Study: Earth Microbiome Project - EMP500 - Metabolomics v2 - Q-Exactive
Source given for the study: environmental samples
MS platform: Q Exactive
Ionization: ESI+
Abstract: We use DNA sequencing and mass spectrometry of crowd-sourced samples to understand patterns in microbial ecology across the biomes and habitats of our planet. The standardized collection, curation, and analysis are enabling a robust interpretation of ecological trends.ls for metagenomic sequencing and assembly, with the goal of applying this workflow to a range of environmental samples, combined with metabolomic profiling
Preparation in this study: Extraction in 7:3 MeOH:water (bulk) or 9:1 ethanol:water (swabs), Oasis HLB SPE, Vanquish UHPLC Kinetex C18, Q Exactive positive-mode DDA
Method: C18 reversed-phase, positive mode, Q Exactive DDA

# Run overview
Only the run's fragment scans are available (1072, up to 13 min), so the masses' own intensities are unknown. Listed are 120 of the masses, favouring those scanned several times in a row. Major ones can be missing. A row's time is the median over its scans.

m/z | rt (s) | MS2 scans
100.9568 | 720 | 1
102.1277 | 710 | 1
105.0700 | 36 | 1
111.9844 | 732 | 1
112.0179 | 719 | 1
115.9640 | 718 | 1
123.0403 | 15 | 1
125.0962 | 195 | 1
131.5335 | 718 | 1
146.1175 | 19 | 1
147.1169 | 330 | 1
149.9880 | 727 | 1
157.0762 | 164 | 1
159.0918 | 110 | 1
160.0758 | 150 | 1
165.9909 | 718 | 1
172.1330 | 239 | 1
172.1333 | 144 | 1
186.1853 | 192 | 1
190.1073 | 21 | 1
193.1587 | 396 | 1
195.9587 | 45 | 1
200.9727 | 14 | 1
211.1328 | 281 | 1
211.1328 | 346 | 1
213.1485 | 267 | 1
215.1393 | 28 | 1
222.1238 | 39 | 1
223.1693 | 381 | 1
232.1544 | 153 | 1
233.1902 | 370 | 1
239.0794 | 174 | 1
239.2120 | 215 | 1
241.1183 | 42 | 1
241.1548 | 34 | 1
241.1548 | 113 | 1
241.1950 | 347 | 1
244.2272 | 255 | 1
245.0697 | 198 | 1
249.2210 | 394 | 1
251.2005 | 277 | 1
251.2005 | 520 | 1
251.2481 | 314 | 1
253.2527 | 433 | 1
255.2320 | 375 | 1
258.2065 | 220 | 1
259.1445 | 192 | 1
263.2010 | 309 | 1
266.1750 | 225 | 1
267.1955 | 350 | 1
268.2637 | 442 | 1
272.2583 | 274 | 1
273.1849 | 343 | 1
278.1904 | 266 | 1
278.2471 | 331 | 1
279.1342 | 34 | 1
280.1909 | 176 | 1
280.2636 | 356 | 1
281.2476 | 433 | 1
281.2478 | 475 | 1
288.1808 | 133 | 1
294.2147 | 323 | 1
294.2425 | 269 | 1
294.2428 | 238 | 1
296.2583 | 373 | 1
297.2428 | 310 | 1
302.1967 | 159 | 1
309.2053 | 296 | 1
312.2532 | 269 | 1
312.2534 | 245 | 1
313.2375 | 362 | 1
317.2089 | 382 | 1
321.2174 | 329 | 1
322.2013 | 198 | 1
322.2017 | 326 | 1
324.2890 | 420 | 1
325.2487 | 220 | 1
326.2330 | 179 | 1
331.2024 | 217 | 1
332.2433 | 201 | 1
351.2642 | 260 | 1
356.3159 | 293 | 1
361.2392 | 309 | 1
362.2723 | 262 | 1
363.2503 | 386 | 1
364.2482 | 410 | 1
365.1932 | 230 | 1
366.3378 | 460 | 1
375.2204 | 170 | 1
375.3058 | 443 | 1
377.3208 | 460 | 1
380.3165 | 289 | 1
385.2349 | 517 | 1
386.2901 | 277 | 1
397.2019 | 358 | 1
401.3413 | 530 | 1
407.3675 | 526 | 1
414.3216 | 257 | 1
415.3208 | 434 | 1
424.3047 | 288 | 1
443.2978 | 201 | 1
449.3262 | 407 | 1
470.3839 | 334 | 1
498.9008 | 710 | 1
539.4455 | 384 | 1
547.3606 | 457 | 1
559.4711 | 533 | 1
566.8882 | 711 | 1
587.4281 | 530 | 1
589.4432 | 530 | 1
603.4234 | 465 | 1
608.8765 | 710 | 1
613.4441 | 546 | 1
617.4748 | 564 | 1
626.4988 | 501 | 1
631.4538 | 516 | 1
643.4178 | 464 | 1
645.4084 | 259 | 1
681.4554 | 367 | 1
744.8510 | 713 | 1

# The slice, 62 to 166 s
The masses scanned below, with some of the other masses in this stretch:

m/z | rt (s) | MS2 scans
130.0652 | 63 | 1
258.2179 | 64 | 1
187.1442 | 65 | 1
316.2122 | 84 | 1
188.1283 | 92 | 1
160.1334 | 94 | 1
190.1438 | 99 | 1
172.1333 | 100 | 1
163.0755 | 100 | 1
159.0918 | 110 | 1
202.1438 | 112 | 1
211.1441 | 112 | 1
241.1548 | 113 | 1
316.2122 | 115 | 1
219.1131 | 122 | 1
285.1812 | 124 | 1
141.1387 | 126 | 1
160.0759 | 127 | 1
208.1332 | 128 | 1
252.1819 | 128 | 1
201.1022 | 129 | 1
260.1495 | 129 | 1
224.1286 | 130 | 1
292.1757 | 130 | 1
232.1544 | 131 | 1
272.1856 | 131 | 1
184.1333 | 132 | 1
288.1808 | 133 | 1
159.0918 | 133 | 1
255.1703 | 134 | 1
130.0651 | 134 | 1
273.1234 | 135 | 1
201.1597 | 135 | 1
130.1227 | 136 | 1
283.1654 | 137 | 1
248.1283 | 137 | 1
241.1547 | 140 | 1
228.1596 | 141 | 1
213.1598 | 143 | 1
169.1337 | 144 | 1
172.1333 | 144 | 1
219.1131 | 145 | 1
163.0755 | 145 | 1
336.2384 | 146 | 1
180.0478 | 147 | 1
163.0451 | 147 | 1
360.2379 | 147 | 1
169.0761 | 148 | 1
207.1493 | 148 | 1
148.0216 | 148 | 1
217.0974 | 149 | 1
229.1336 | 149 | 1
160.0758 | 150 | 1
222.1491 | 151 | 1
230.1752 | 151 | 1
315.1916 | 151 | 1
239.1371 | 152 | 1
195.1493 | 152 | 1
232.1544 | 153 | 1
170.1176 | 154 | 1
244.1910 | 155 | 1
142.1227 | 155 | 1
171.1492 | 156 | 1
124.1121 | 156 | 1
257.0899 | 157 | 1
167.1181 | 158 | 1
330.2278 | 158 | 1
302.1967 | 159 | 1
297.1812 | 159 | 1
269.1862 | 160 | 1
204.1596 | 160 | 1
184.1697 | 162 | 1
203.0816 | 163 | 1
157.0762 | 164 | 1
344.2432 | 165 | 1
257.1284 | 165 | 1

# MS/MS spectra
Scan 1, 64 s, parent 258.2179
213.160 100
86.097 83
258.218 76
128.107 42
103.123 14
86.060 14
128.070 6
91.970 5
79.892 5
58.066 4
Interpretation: Precursor loses C2H7N to 213.160. Ranked ion formulas (unconfirmed): C13H28N3O2+ 0.69. If right, neutral C13H27N3O2, [M+H]+. Assuming C13H28N3O2+: assigned ions: 213.160 C11H21N2O2+, 128.107 C7H14NO+, 128.070 C6H10NO2+, 103.123 C5H15N2+, 86.097 C5H12N+, 86.060 C4H8NO+, 58.066 C3H8N+.

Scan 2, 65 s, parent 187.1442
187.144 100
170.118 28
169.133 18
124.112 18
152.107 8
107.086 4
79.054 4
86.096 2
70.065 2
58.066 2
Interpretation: C9H19N2O2+; most likely C9H18N2O2 as [M+H]+. No structure assigned. Estimated probability 0.77.
Peak formulas, by exact mass: 187.144 = C9H19N2O2+ (precursor); 170.118 = C9H16NO2+ (loss of NH3); 169.133 = C9H17N2O+ (loss of H2O); 152.107 = C9H14NO+ (loss of H2O + NH3); 124.112 = C8H14N+ (loss of CH5NO2); 107.086 = C8H11+; 86.096 = C5H12N+; 79.054 = C6H7+; 70.065 = C4H8N+; 58.066 = C3H8N+

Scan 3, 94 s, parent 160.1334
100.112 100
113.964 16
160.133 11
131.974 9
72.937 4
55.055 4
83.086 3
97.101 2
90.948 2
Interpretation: Ion formula C8H18NO2+; adduct and structure open. Estimated probability 1.00. Class: Carboxylic acids and derivatives.
Peak formulas, by exact mass: 160.133 = C8H18NO2+ (precursor); 100.112 = C6H14N+ (loss of C2H4O2)

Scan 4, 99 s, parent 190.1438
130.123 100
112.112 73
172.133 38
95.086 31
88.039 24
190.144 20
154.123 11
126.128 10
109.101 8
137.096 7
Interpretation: C9H20NO3+; most likely C9H19NO3 as [M+H]+. No structure assigned. Estimated probability 0.99. Class: Carboxylic acids and derivatives.
Possible structures for C9H19NO3 [M+H]+ (probability): CCCCCC(O)C(N)CC(=O)O (in silico) (19%); CCCCC(O)CC(N)CC(=O)O (in silico) (3%); not listed (78%)
Peak formulas, by exact mass: 190.144 = C9H20NO3+ (precursor); 172.133 = C9H18NO2+ (loss of H2O); 154.123 = C9H16NO+ (loss of 2 H2O); 137.096 = C9H13O+ (loss of 2 H2O + NH3); 130.123 = C7H16NO+ (loss of C2H4O2); 126.128 = C8H16N+ (loss of CH2O2 + H2O); 112.112 = C7H14N+ (loss of C2H6O3); 109.101 = C8H13+; 95.086 = C7H11+; 88.039 = C3H6NO2+

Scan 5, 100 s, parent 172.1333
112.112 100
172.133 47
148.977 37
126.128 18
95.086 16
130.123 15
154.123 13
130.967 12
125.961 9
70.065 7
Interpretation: Appears at about the same time as scan 4, and together they fit one molecule, C9H19NO3, as [M+H]+ there and [M+H-H2O]+ here. So this ion is probably C9H18NO2+.
Peak formulas, by exact mass: 172.133 = C9H18NO2+ (precursor); 154.123 = C9H16NO+ (loss of H2O); 130.123 = C7H16NO+ (loss of C2H2O); 126.128 = C8H16N+ (loss of CH2O2); 112.112 = C7H14N+ (loss of C2H4O2); 95.086 = C7H11+ (loss of C2H7NO2); 70.065 = C4H8N+

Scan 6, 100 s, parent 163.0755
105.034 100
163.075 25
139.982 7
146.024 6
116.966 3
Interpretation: C10H11O2+; most likely C10H10O2 as [M+H]+. No structure assigned. Estimated probability 0.93.
Possible structures for C10H10O2 [M+H]+ (probability): Allyl benzoate, C=CCOC(=O)c1ccccc1 (33%); Benzoylacetone, CC(=O)CC(=O)c1ccccc1 (17%); 1-(7-methoxycyclohepta-1,3,4,6-tetraen-1-yl)ethanone, COC1=CC=C=CC=C1C(C)=O (6%); not listed (44%)
Peak formulas, by exact mass: 163.075 = C10H11O2+ (precursor); 105.034 = C7H5O+ (loss of C3H6O)

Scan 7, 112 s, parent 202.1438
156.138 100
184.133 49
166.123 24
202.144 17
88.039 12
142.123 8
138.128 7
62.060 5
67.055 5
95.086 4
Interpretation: C10H20NO3+; most likely C10H19NO3 as [M+H]+. No structure assigned. Estimated probability 0.88.
Peak formulas, by exact mass: 202.144 = C10H20NO3+ (precursor); 184.133 = C10H18NO2+ (loss of H2O); 166.123 = C10H16NO+ (loss of 2 H2O); 156.138 = C9H18NO+ (loss of CH2O2); 142.123 = C8H16NO+ (loss of C2H4O2); 138.128 = C9H16N+ (loss of CH2O2 + H2O); 95.086 = C7H11+; 88.039 = C3H6NO2+; 67.055 = C5H7+; 62.060 = C2H8NO+

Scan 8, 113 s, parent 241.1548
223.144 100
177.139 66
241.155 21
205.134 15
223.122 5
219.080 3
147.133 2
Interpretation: C12H21N2O3+; most likely C12H20N2O3 as [M+H]+. No structure assigned. Estimated probability 0.98.
Peak formulas, by exact mass: 241.155 = C12H21N2O3+ (precursor); 223.144 = C12H19N2O2+ (loss of H2O); 205.134 = C12H17N2O+ (loss of 2 H2O); 177.139 = C11H17N2+ (loss of CH2O2 + H2O)

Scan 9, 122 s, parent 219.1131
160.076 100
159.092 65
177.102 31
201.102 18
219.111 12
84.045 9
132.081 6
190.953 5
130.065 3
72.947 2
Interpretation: C12H15N2O2+; most likely C12H14N2O2 as [M+H]+. No structure assigned. Estimated probability 1.00. Class: Indoles and derivatives.
Possible structures for C12H14N2O2 [M+H]+ (probability): N-Acetylserotonin, CC(=O)NCCc1c[nH]c2ccc(O)cc12 (11%); 3a-acetoxyl-1,2,3,3a,8,8a-hexahydropyrrolo-[2,3-b]indol, CC(=O)OC12CCNC1Nc1ccccc12 (3%); not listed (86%)
Peak formulas, by exact mass: 219.111 = C12H15N2O2+ (precursor); 201.102 = C12H13N2O+ (loss of H2O); 177.102 = C10H13N2O+ (loss of C2H2O); 160.076 = C10H10NO+ (loss of C2H5NO); 159.092 = C10H11N2+ (loss of C2H4O2); 132.081 = C9H10N+ (loss of C3H5NO2); 84.045 = C4H6NO+

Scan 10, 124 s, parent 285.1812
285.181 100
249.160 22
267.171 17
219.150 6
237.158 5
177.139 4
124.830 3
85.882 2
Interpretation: C14H25N2O4+; most likely C14H24N2O4 as [M+H]+. No structure assigned. Estimated probability 0.91.
Possible structures for C14H24N2O4 [M+H]+ (probability): CC(C)(C)CCc1cn2c(n1)C(O)C(O)C(O)C2CO (16%); CCCCCCc1cnc(C(O)C(O)C(O)CO)cn1 (in silico) (3%); not listed (81%)
Peak formulas, by exact mass: 285.181 = C14H25N2O4+ (precursor); 267.171 = C14H23N2O3+ (loss of H2O); 249.160 = C14H21N2O2+ (loss of 2 H2O); 219.150 = C13H19N2O+; 177.139 = C11H17N2+

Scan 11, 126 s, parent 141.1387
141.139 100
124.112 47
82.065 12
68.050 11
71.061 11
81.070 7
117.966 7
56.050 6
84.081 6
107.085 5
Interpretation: Ion formula C8H17N2+; adduct and structure open. Estimated probability 0.99.
Peak formulas, by exact mass: 141.139 = C8H17N2+ (precursor); 124.112 = C8H14N+ (loss of NH3); 84.081 = C5H10N+ (loss of C3H7N); 82.065 = C5H8N+ (loss of C3H9N); 81.070 = C6H9+ (loss of C2H8N2); 71.061 = C3H7N2+ (loss of C5H10); 68.050 = C4H6N+ (loss of C4H11N); 56.050 = C3H6N+ (loss of C5H11N)

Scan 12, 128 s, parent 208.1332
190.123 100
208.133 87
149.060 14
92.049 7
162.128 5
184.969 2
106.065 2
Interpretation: Ion formula C12H18NO2+; adduct and structure open. Estimated probability 1.00.
Peak formulas, by exact mass: 208.133 = C12H18NO2+ (precursor); 190.123 = C12H16NO+ (loss of H2O); 162.128 = C11H16N+ (loss of CH2O2); 149.060 = C9H9O2+ (loss of C3H9N); 92.049 = C6H6N+

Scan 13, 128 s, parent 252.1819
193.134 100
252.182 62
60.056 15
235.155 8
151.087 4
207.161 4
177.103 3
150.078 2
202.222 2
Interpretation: C12H22N5O+; most likely C12H21N5O as [M+H]+. No structure assigned. Estimated probability 0.96.
Possible structures for C12H21N5O [M+H]+ (probability): Arglecin, CC(C)Cc1ncc(CCCNC(=N)N)[nH]c1=O (21%); CC(C)C1C(=O)C(CCCNC(=N)N)=NC=C1N (8%); C=C1NC(CCCN=C(N)N)C(=O)N2CCCC12 (in silico) (3%); not listed (68%)
Peak formulas, by exact mass: 252.182 = C12H22N5O+ (precursor); 235.155 = C12H19N4O+ (loss of NH3); 193.134 = C11H17N2O+ (loss of CH5N3); 151.087 = C8H11N2O+

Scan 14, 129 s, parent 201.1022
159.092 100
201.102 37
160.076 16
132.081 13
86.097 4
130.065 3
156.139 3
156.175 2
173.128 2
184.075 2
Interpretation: Ion formula C12H13N2O+; adduct and structure open. Estimated probability 0.99.
Peak formulas, by exact mass: 201.102 = C12H13N2O+ (precursor); 160.076 = C10H10NO+ (loss of C2H3N); 159.092 = C10H11N2+ (loss of C2H2O); 132.081 = C9H10N+ (loss of C3H3NO)

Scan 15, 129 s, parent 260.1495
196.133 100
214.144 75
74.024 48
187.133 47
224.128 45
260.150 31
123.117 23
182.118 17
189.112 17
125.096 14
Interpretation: C12H22NO5+; most likely C12H21NO5 as [M+H]+. No structure assigned. Estimated probability 0.94.
Peak formulas, by exact mass: 260.150 = C12H22NO5+ (precursor); 224.128 = C12H18NO3+ (loss of 2 H2O); 214.144 = C11H20NO3+ (loss of CH2O2); 196.133 = C11H18NO2+ (loss of CH2O2 + H2O); 189.112 = C9H17O4+ (loss of C3H5NO); 187.133 = C10H19O3+ (loss of C2H3NO2); 182.118 = C10H16NO2+ (loss of C2H6O3); 125.096 = C8H13O+; 123.117 = C9H15+; 74.024 = C2H4NO2+

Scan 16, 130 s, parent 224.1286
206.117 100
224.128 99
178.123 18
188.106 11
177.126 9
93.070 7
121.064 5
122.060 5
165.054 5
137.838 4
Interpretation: Elutes with scan 15, and the two masses fit one molecule, C12H21NO5, as [M+H]+ there and [M+H-2H2O]+ here. So this ion is probably C12H18NO3+.
Peak formulas, by exact mass: 224.128 = C12H18NO3+ (precursor); 206.117 = C12H16NO2+ (loss of H2O); 188.106 = C12H14NO+ (loss of 2 H2O); 178.123 = C11H16NO+ (loss of CH2O2); 165.054 = C9H9O3+ (loss of C3H9N); 122.060 = C7H8NO+; 121.064 = C8H9O+; 93.070 = C7H9+

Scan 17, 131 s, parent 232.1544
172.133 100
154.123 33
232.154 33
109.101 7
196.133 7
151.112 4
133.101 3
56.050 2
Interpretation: Ion formula C11H22NO4+; adduct and structure open. Estimated probability 1.00.
Peak formulas, by exact mass: 232.154 = C11H22NO4+ (precursor); 196.133 = C11H18NO2+ (loss of 2 H2O); 172.133 = C9H18NO2+ (loss of C2H4O2); 154.123 = C9H16NO+ (loss of C2H6O3); 109.101 = C8H13+

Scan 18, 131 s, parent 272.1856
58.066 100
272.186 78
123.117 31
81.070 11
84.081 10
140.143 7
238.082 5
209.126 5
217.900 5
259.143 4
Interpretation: C14H26NO4+; most likely C14H25NO4 as [M+H]+. No structure assigned. Estimated probability 0.96. Class: Fatty Acyls.
Possible structures for C14H25NO4 [M+H]+ (probability): COC(=O)CCC(=O)OC1CC(C)(C)NC(C)(C)C1 (25%); CC1(C)CC(OC(=O)CCCC(=O)O)CC(C)(C)N1 (23%); CC(CC(=O)OC1CC(C)(C)NC(C)(C)C1)C(=O)O (4%); not listed (48%)
Peak formulas, by exact mass: 272.186 = C14H26NO4+ (precursor); 140.143 = C9H18N+; 123.117 = C9H15+; 84.081 = C5H10N+; 81.070 = C6H9+; 58.066 = C3H8N+

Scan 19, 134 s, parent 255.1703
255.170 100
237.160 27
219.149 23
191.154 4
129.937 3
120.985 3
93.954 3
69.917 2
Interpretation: C13H23N2O3+; most likely C13H22N2O3 as [M+H]+. No structure assigned. Estimated probability 0.71.
Possible structures for C13H22N2O3 [M+H]+ (probability): O=C(O)CCCCCCCCC(O)c1cnc[nH]1 (in silico) (11%); not listed (89%)
Peak formulas, by exact mass: 255.170 = C13H23N2O3+ (precursor); 237.160 = C13H21N2O2+ (loss of H2O); 219.149 = C13H19N2O+ (loss of 2 H2O); 191.154 = C12H19N2+ (loss of CH2O2 + H2O)

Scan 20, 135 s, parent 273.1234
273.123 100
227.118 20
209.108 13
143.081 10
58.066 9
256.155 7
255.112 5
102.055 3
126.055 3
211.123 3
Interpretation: C15H17N2O3+; most likely C15H16N2O3 as [M+H]+. No structure assigned. Estimated probability 0.71.
Peak formulas, by exact mass: 273.123 = C15H17N2O3+ (precursor); 255.112 = C15H15N2O2+ (loss of H2O); 227.118 = C14H15N2O+ (loss of CH2O2); 211.123 = C14H15N2+ (loss of CH2O3); 209.108 = C14H13N2+ (loss of CH2O2 + H2O); 143.081 = C6H11N2O2+; 126.055 = C6H8NO2+; 102.055 = C4H8NO2+; 58.066 = C3H8N+

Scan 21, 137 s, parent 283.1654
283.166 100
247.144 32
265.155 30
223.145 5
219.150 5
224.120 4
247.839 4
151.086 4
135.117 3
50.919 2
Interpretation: C14H23N2O4+; most likely C14H22N2O4 as [M+H]+. No structure assigned. Estimated probability 0.82.
Peak formulas, by exact mass: 283.166 = C14H23N2O4+ (precursor); 265.155 = C14H21N2O3+ (loss of H2O); 247.144 = C14H19N2O2+ (loss of 2 H2O); 223.145 = C12H19N2O2+ (loss of C2H4O2); 219.150 = C13H19N2O+ (loss of CH2O2 + H2O); 151.086 = C8H11N2O+; 135.117 = C10H15+

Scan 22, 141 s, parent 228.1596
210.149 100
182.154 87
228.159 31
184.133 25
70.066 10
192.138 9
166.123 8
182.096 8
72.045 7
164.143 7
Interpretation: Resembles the [M+H]+ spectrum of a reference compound (CCC=CCCCNC(C(=O)O)C(C)O, m/z 216.1594); the precursor differs by +C. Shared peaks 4, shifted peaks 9. Formula C12H21NO3, [M+H]+. The scaffold is a hypothesis.
Peak formulas, by exact mass: 228.159 = C12H22NO3+ (precursor); 210.149 = C12H20NO2+ (loss of H2O); 192.138 = C12H18NO+ (loss of 2 H2O); 184.133 = C10H18NO2+ (loss of C2H4O); 182.154 = C11H20NO+ (loss of CH2O2); 166.123 = C10H16NO+ (loss of C2H6O2); 164.143 = C11H18N+ (loss of CH2O2 + H2O); 70.066 = C4H8N+

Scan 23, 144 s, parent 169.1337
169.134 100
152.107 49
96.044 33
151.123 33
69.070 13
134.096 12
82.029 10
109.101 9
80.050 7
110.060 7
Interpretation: Ion formula C9H17N2O+; adduct and structure open. Estimated probability 0.98.
Peak formulas, by exact mass: 169.134 = C9H17N2O+ (precursor); 152.107 = C9H14NO+ (loss of NH3); 151.123 = C9H15N2+ (loss of H2O); 134.096 = C9H12N+ (loss of H2O + NH3); 110.060 = C6H8NO+ (loss of C3H9N); 109.101 = C8H13+ (loss of CH4N2O); 96.044 = C5H6NO+ (loss of C4H11N); 82.029 = C4H4NO+ (loss of C5H13N); 80.050 = C5H6N+ (loss of C4H11NO); 69.070 = C5H9+

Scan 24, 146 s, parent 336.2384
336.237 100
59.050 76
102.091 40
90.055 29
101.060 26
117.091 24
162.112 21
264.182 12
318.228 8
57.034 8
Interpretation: Formula C16H33NO6 ([M+H]+), rings plus double bonds: 1. No structure assigned.
Peak formulas, by exact mass: 336.237 = C16H34NO6+ (precursor); 318.228 = C16H32NO5+ (loss of H2O); 162.112 = C7H16NO3+; 117.091 = C6H13O2+; 102.091 = C5H12NO+; 101.060 = C5H9O2+; 90.055 = C3H8NO2+; 59.050 = C3H7O+; 57.034 = C3H5O+

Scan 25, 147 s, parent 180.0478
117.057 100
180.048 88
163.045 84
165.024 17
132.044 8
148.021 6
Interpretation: C9H10NOS+; most likely C9H9NOS as [M+H]+. No structure assigned. Estimated probability 0.99. Class: Indoles and derivatives.
Possible structures for C9H9NOS [M+H]+ (probability): 3-methylsulfinyl-1H-indole, CS(=O)c1c[nH]c2ccccc12 (20%); not listed (80%)
Peak formulas, by exact mass: 180.048 = C9H10NOS+ (precursor); 165.024 = C8H7NOS+•; 163.045 = C9H9NS+•; 148.021 = C8H6NS+ (loss of CH4O); 132.044 = C8H6NO+ (loss of CH4S); 117.057 = C8H7N+•

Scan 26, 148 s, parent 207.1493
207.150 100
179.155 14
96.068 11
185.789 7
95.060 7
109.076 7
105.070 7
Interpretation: C12H19N2O+; most likely C12H18N2O as [M+H]+. No structure assigned. Estimated probability 0.85.
Peak formulas, by exact mass: 207.150 = C12H19N2O+ (precursor); 179.155 = C11H19N2+ (loss of CO); 109.076 = C6H9N2+ (loss of C6H10O); 105.070 = C8H9+; 95.060 = C5H7N2+

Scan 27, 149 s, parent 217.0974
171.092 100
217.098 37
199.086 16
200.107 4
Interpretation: C12H13N2O2+; most likely C12H12N2O2 as [M+H]+. No structure assigned. Estimated probability 0.91.
Peak formulas, by exact mass: 217.098 = C12H13N2O2+ (precursor); 199.086 = C12H11N2O+ (loss of H2O); 171.092 = C11H11N2+ (loss of CH2O2)

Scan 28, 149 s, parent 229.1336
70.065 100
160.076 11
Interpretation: C14H17N2O+; most likely C14H16N2O as [M+H]+. No structure assigned. Estimated probability 0.96.
Peak formulas, by exact mass: 160.076 = C10H10NO+ (loss of C4H7N); 70.065 = C4H8N+

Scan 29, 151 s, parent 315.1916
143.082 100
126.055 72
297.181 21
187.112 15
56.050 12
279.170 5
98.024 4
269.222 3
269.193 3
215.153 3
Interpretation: Tentative composition C15H27N2O5+. This ion alone may not settle the call. Estimated probability 0.53.
Peak formulas, by exact mass: 297.181 = C15H25N2O4+ (loss of H2O); 279.170 = C15H23N2O3+ (loss of 2 H2O); 187.112 = C13H15O+; 143.082 = C6H11N2O2+; 126.055 = C6H8NO2+; 56.050 = C3H6N+

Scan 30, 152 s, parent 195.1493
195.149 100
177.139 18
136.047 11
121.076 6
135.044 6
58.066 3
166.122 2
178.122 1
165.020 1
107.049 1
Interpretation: Tentative composition C11H19N2O+. Estimated probability 0.90.
Peak formulas, by exact mass: 195.149 = C11H19N2O+ (precursor); 178.122 = C11H16NO+ (loss of NH3); 177.139 = C11H17N2+ (loss of H2O); 166.122 = C10H16NO+ (loss of CH3N); 121.076 = C7H9N2+ (loss of C4H10O); 107.049 = C7H7O+ (loss of C4H12N2); 58.066 = C3H8N+

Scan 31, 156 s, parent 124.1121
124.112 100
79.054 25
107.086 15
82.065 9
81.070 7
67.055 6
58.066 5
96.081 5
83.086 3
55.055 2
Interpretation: Ion formula C8H14N+; adduct and structure open. Estimated probability 0.95.
Peak formulas, by exact mass: 124.112 = C8H14N+ (precursor); 107.086 = C8H11+ (loss of NH3); 96.081 = C6H10N+ (loss of C2H4); 83.086 = C6H11+ (loss of C2H3N); 82.065 = C5H8N+ (loss of C3H6); 81.070 = C6H9+ (loss of C2H5N); 79.054 = C6H7+ (loss of C2H7N); 67.055 = C5H7+ (loss of C3H7N); 58.066 = C3H8N+ (loss of C5H6); 55.055 = C4H7+ (loss of C4H7N)

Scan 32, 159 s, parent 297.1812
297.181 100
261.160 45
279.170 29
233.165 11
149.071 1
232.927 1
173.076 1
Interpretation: Tentative composition C15H25N2O4+. This ion alone may not settle the call. Estimated probability 0.69.
Peak formulas, by exact mass: 297.181 = C15H25N2O4+ (precursor); 279.170 = C15H23N2O3+ (loss of H2O); 261.160 = C15H21N2O2+ (loss of 2 H2O); 233.165 = C14H21N2O+ (loss of CH2O2 + H2O)

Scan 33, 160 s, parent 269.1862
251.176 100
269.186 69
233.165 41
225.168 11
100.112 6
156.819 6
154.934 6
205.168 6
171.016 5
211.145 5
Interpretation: Ion formula C14H25N2O3+; adduct and structure open. Estimated probability 0.96.
Peak formulas, by exact mass: 269.186 = C14H25N2O3+ (precursor); 251.176 = C14H23N2O2+ (loss of H2O); 233.165 = C14H21N2O+ (loss of 2 H2O); 211.145 = C11H19N2O2+ (loss of C3H6O); 100.112 = C6H14N+

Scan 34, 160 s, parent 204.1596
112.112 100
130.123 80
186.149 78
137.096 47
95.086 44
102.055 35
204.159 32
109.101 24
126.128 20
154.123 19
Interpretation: Ion formula C10H22NO3+; adduct and structure open. Estimated probability 1.00.
Peak formulas, by exact mass: 204.159 = C10H22NO3+ (precursor); 186.149 = C10H20NO2+ (loss of H2O); 154.123 = C9H16NO+; 137.096 = C9H13O+; 130.123 = C7H16NO+ (loss of C3H6O2); 126.128 = C8H16N+ (loss of C2H6O3); 112.112 = C7H14N+ (loss of C3H8O3); 109.101 = C8H13+; 102.055 = C4H8NO2+; 95.086 = C7H11+

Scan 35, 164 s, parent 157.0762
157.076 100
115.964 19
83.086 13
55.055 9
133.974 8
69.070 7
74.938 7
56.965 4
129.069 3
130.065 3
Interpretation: Ion formula C10H9N2+; adduct and structure open. May be an in-source fragment.

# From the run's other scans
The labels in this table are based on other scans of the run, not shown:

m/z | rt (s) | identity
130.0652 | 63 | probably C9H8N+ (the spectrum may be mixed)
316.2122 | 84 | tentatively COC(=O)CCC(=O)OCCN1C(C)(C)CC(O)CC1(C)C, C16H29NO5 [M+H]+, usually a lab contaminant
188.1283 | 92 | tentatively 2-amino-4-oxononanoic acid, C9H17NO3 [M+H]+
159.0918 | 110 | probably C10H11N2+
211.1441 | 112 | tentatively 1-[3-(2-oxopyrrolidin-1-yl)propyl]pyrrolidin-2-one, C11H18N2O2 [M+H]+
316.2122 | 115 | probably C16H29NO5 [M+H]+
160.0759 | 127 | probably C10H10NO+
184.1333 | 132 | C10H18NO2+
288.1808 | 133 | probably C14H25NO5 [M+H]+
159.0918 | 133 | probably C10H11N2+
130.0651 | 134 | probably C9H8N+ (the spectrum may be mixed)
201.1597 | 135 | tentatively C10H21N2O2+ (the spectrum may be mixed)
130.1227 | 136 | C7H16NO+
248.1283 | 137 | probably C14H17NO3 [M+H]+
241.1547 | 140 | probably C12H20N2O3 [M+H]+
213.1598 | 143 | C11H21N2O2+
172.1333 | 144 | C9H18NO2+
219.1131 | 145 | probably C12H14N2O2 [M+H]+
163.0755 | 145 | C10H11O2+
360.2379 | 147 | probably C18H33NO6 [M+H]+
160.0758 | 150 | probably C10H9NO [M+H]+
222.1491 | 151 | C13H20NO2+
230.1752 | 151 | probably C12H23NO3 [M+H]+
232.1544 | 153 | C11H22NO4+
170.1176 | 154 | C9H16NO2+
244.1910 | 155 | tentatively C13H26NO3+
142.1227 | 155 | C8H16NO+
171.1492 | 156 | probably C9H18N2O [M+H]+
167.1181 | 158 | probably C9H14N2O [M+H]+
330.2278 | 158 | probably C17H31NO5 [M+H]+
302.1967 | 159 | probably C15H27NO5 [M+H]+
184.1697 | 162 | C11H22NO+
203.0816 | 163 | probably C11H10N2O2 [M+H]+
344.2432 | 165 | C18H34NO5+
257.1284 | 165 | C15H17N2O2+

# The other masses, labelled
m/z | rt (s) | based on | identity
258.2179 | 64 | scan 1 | unassigned
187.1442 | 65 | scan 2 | probably C9H18N2O2 [M+H]+
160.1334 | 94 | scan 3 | C8H18NO2+
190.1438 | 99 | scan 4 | probably C9H19NO3 [M+H]+
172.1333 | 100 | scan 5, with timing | probably [M+H-H2O]+ of the molecule that gives 190.1438 (C9H19NO3)
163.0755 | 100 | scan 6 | probably C10H10O2 [M+H]+
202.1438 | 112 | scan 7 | probably C10H19NO3 [M+H]+
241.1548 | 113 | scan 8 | probably C12H20N2O3 [M+H]+
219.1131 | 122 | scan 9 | probably C12H14N2O2 [M+H]+
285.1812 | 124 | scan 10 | probably C14H24N2O4 [M+H]+
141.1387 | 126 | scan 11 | C8H17N2+
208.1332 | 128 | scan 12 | C12H18NO2+
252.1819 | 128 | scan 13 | probably C12H21N5O [M+H]+
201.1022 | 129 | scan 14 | C12H13N2O+
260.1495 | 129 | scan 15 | probably C12H21NO5 [M+H]+
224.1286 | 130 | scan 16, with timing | probably [M+H-2H2O]+ of the molecule that gives 260.1495 (C12H21NO5)
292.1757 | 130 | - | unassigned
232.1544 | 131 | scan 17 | C11H22NO4+
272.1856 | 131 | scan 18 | probably C14H25NO4 [M+H]+
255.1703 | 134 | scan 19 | probably C13H22N2O3 [M+H]+
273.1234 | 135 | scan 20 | probably C15H16N2O3 [M+H]+
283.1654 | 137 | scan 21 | probably C14H22N2O4 [M+H]+
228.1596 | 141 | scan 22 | probably C12H21NO3 [M+H]+
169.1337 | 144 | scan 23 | C9H17N2O+
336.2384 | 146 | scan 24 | probably C16H33NO6 [M+H]+
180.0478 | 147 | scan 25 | probably C9H9NOS [M+H]+
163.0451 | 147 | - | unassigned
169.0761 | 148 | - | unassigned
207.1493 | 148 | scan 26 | probably C12H18N2O [M+H]+
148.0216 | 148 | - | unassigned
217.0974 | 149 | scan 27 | probably C12H12N2O2 [M+H]+
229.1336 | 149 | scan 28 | probably C14H16N2O [M+H]+
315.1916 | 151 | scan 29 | tentatively C15H27N2O5+
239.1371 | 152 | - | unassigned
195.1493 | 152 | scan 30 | tentatively C11H19N2O+
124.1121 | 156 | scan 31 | C8H14N+
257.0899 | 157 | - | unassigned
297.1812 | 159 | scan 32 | tentatively C15H25N2O4+
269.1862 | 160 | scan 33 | C14H25N2O3+
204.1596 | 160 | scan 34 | C10H22NO3+
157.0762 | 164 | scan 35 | probably C10H9N2+

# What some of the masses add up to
- At 99 s, 2 masses probably come from one molecule, C9H19NO3: 190.1438 [M+H]+ and 172.1333 [M+H-H2O]+.
- At 129 s, 2 masses probably come from one molecule, C12H21NO5: 260.1495 [M+H]+ and 224.1286 [M+H-2H2O]+.